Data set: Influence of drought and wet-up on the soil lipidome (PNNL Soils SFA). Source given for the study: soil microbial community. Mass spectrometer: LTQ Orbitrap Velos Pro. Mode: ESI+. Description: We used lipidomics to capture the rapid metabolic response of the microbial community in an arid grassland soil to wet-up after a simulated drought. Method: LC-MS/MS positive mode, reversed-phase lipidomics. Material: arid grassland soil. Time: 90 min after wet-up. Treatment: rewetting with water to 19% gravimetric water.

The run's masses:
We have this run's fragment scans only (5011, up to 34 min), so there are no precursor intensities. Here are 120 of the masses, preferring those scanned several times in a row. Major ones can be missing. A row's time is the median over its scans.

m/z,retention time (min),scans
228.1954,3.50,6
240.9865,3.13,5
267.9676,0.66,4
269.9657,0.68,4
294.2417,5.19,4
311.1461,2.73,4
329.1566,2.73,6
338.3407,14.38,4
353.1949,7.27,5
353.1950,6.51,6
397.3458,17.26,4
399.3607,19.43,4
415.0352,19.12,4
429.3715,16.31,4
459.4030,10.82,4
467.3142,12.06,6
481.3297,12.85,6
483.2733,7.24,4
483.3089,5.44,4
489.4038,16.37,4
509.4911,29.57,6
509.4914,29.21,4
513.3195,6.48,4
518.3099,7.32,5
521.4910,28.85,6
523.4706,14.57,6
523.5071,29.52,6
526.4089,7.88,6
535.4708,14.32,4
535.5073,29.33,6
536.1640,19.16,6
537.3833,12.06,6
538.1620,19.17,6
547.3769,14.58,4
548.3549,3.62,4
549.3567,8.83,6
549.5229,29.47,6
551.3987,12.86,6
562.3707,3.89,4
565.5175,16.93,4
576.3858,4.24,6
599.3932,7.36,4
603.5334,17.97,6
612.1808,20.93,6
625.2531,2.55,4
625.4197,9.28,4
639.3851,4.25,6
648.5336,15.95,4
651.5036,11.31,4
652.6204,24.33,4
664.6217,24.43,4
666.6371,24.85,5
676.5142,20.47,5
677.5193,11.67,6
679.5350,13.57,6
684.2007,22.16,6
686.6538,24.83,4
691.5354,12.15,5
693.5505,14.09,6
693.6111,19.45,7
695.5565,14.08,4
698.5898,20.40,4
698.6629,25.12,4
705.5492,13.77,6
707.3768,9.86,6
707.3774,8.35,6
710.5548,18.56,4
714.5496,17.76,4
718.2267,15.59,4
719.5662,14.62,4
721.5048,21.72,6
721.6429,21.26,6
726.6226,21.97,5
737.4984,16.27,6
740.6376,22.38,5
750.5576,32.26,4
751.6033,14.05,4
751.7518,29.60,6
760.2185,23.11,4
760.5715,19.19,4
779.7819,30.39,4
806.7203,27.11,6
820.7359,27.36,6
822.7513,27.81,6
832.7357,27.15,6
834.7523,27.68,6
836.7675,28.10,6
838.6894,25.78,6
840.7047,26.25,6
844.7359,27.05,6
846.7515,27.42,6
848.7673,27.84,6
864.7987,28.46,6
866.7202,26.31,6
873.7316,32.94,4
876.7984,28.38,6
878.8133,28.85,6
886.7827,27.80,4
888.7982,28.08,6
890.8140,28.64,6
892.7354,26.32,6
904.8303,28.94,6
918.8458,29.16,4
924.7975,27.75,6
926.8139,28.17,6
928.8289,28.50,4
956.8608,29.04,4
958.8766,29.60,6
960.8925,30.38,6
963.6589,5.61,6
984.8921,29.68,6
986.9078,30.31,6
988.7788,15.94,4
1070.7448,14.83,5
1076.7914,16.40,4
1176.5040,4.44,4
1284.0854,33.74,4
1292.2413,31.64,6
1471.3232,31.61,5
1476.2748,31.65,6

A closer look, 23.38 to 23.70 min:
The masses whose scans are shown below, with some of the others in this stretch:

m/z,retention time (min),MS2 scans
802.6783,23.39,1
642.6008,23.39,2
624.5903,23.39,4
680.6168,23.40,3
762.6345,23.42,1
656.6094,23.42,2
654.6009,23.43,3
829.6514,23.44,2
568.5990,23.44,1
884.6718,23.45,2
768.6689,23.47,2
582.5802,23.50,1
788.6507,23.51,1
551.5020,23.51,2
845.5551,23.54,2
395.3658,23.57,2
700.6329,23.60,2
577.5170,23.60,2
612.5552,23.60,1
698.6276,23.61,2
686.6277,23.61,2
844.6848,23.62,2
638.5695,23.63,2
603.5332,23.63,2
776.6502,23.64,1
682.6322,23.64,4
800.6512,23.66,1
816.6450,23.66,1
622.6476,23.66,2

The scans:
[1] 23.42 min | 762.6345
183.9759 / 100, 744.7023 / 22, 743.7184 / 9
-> Ion formula probably C43H89NO7P+. A better scan would help confirm this. (p = 0.70)

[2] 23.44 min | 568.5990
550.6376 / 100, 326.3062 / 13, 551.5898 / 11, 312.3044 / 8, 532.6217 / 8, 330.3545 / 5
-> Likely inorganic or metal-containing ion. (p = 0.80)

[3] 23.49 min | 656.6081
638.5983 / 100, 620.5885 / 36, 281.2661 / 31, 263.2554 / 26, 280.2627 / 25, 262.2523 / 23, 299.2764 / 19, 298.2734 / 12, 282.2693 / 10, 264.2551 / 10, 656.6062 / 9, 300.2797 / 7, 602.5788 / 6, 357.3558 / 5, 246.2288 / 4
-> Ion formula probably C40H80NO5+. What was isolated is the M+2 isotope of that ion.

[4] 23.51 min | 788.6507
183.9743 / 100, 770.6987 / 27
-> Ion formula probably C45H91NO7P+. A better scan would help confirm this. Some main peaks are unassigned, so the spectrum may be mixed.

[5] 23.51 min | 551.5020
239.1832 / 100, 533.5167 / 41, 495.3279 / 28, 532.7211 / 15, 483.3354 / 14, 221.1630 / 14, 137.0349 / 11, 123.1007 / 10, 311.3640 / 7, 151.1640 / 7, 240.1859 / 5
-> Ion formula C35H67O4+; adduct and structure open. A better scan would help confirm this.

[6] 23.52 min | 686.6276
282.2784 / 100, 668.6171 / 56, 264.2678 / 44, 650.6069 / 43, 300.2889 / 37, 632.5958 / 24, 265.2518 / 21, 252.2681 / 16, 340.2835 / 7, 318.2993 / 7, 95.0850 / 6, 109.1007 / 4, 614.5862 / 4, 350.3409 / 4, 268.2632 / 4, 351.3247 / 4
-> A weak lead: Cer 41:0;O5, C41H83NO6, [M+H]+. (p = 0.78).
Annotated peaks:
  668.6171 = C41H82NO5+ (loss of H2O)
  650.6069 = C41H80NO4+ (loss of 2 H2O)
  632.5958 = C41H78NO3+ (loss of 3 H2O)
  614.5862 = C41H76NO2+
  351.3247 = C23H43O2+
  350.3409 = C23H44NO+
  340.2835 = C20H38NO3+
  318.2993 = C18H40NO3+
  300.2889 = C18H38NO2+
  282.2784 = C18H36NO+
  268.2632 = C17H34NO+
  265.2518 = C18H33O+
  264.2678 = C18H34N+
  252.2681 = C17H34N+
  109.1007 = C8H13+
  95.0850 = C7H11+

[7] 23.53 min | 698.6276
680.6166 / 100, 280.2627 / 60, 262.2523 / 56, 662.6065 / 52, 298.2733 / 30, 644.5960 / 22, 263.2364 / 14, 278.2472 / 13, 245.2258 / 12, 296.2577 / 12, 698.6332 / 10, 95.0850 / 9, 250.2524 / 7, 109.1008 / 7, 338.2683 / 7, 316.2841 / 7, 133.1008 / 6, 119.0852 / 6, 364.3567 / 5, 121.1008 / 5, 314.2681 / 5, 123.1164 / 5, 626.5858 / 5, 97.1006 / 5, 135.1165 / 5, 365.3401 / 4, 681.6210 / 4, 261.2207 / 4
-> C42H84NO6+; most likely C42H83NO6 as [M+H]+. No structure assigned. (p = 0.99).
Annotated peaks:
  698.6332 = C42H84NO6+ precursor
  680.6166 = C42H82NO5+ (loss of H2O)
  662.6065 = C42H80NO4+ (loss of 2 H2O)
  644.5960 = C42H78NO3+ (loss of 3 H2O)
  626.5858 = C42H76NO2+
  365.3401 = C24H45O2+
  364.3567 = C24H46NO+
  338.2683 = C20H36NO3+
  316.2841 = C18H38NO3+
  314.2681 = C18H36NO3+
  298.2733 = C18H36NO2+
  296.2577 = C18H34NO2+
  280.2627 = C18H34NO+
  278.2472 = C18H32NO+
  263.2364 = C18H31O+
  262.2523 = C18H32N+
  261.2207 = C18H29O+
  250.2524 = C17H32N+
  245.2258 = C18H29+
  135.1165 = C10H15+
  133.1008 = C10H13+
  123.1164 = C9H15+
  121.1008 = C9H13+
  119.0852 = C9H11+
  109.1008 = C8H13+
  97.1006 = C7H13+
  95.0850 = C7H11+

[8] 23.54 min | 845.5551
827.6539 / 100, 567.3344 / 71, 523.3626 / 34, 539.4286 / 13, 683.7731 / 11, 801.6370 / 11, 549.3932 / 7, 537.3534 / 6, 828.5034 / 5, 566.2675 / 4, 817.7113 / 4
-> Ion formula probably C53H73N4O5+. A better scan would help confirm this.

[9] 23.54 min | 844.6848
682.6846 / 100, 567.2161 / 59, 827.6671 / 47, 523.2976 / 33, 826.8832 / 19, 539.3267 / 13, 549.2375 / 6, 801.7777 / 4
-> Ion formula probably C48H94NO10+. A better scan would help confirm this.

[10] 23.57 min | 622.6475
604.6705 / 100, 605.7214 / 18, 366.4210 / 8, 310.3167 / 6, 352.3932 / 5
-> Likely inorganic or metal-containing ion. A better scan would help confirm this. (p = 0.78)

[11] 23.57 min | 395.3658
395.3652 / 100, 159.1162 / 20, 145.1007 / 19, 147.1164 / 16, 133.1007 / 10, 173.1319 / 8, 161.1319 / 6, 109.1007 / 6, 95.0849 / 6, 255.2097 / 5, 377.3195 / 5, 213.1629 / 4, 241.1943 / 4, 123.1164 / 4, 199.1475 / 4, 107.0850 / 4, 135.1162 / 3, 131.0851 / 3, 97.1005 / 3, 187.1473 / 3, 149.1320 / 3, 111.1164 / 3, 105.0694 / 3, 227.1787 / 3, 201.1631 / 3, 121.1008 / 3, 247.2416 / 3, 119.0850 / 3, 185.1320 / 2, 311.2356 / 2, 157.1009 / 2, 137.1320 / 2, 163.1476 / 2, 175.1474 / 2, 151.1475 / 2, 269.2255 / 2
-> Ion formula probably C29H47+. (p = 0.88).
Annotated peaks:
  395.3652 = C29H47+ precursor
  269.2255 = C20H29+
  255.2097 = C19H27+
  247.2416 = C18H31+
  241.1943 = C18H25+
  227.1787 = C17H23+
  213.1629 = C16H21+
  201.1631 = C15H21+
  199.1475 = C15H19+
  187.1473 = C14H19+
  185.1320 = C14H17+
  175.1474 = C13H19+
  173.1319 = C13H17+
  163.1476 = C12H19+
  161.1319 = C12H17+
  159.1162 = C12H15+
  157.1009 = C12H13+
  151.1475 = C11H19+
  149.1320 = C11H17+
  147.1164 = C11H15+
  145.1007 = C11H13+
  137.1320 = C10H17+
  135.1162 = C10H15+
  133.1007 = C10H13+
  131.0851 = C10H11+
  123.1164 = C9H15+
  121.1008 = C9H13+
  119.0850 = C9H11+
  111.1164 = C8H15+
  109.1007 = C8H13+
  107.0850 = C8H11+
  105.0694 = C8H9+
  97.1005 = C7H13+
  95.0849 = C7H11+
Ranked candidates:
  Ikshusterol, CCC(CCC(C)C1CCC2C3C(O)C=C4CC(O)CCC4(C)C3CCC12C)C(C)C as [M+H-2H2O]+, p=0.19
  Stigmast-4-ene-3,6-diol, CCC(CCC(C)C1CCC2C3CC(O)C4=CC(O)CCC4(C)C3CCC12C)C(C)C as [M+H-2H2O]+, p=0.04
  CCC(CCC(C)C1CCC2C3C=CC4=CC=CCC4(C)C3CCC12C)C(C)C as [M+H]+, p=0.04
  not listed, p=0.73

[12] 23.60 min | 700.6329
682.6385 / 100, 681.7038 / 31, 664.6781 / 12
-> Ion formula probably C42H84NO6+. What was isolated is the M+2 isotope of that ion.

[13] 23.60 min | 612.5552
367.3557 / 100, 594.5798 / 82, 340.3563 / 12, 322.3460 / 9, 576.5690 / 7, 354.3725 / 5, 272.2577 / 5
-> Likely inorganic or metal-containing ion. A better scan would help confirm this. (p = 0.78)

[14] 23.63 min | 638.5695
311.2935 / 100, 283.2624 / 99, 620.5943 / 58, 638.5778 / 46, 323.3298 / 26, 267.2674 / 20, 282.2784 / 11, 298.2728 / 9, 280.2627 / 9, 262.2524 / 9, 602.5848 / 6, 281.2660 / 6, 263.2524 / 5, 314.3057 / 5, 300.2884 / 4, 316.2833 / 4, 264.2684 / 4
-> C39H76NO5+; most likely C39H72O5 as [M+NH4]+. No structure assigned. (p = 0.83).
Annotated peaks:
  323.3298 = C22H43O+
  316.2833 = C18H38NO3+
  314.3057 = C19H40NO2+
  311.2935 = C20H39O2+
  300.2884 = C18H38NO2+
  298.2728 = C18H36NO2+
  283.2624 = C18H35O2+
  282.2784 = C18H36NO+
  280.2627 = C18H34NO+
  267.2674 = C18H35O+
  264.2684 = C18H34N+
  262.2524 = C18H32N+

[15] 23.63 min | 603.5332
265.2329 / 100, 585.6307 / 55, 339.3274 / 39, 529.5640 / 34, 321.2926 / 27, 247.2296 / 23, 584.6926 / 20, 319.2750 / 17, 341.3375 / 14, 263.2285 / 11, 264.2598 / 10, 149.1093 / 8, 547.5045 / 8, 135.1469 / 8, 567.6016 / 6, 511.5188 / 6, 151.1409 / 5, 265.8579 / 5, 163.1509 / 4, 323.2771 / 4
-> Ion formula probably C39H71O4+.

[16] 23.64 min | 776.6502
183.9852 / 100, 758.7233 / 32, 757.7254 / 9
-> Ion formula probably C44H91NO7P+. A better scan would help confirm this. Some main peaks are unassigned, so the spectrum may be mixed.

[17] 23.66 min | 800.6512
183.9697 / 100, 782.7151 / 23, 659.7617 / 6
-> Ion formula probably C46H91NO7P+. A better scan would help confirm this. Some main peaks are unassigned, so the spectrum may be mixed.

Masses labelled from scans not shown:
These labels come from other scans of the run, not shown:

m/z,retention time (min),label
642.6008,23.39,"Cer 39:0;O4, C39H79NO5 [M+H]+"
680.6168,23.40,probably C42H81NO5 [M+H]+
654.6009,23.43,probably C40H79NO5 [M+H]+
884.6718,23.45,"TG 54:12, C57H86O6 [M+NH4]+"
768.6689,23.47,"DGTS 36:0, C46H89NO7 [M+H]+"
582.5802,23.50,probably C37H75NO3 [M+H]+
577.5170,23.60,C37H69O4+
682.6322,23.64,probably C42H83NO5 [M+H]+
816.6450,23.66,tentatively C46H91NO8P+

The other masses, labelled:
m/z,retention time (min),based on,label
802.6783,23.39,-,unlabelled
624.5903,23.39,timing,probably [M+H-H2O]+ of the molecule that gives 642.6008 (Cer 39:0;O4)
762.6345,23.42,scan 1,tentatively C43H89NO7P+
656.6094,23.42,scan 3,perhaps an isotope peak of C40H80NO5+
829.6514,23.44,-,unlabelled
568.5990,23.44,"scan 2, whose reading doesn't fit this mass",unlabelled
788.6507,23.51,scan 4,tentatively C45H91NO7P+ (the spectrum may be mixed)
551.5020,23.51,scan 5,probably C35H67O4+
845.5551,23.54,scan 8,tentatively C53H73N4O5+
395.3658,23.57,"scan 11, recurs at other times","tentatively C29H47+ (perhaps background, or a peak's tail)"
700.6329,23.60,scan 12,perhaps an isotope peak of C42H84NO6+
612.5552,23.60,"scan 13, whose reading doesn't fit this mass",unlabelled
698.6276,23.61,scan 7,probably C42H83NO6 [M+H]+
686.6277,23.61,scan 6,"tentatively Cer 41:0;O5, C41H83NO6 [M+H]+"
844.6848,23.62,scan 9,tentatively C48H94NO10+
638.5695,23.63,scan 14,probably C39H72O5 [M+NH4]+
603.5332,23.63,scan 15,tentatively C39H71O4+
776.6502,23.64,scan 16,tentatively C44H91NO7P+ (the spectrum may be mixed)
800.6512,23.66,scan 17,tentatively C46H91NO7P+ (the spectrum may be mixed)
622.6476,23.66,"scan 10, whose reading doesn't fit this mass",unlabelled

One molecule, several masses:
- At 23.39 min, 2 masses probably come from one molecule, Cer 39:0;O4 (C39H79NO5): 642.6008 [M+H]+ and 624.5903 [M+H-H2O]+.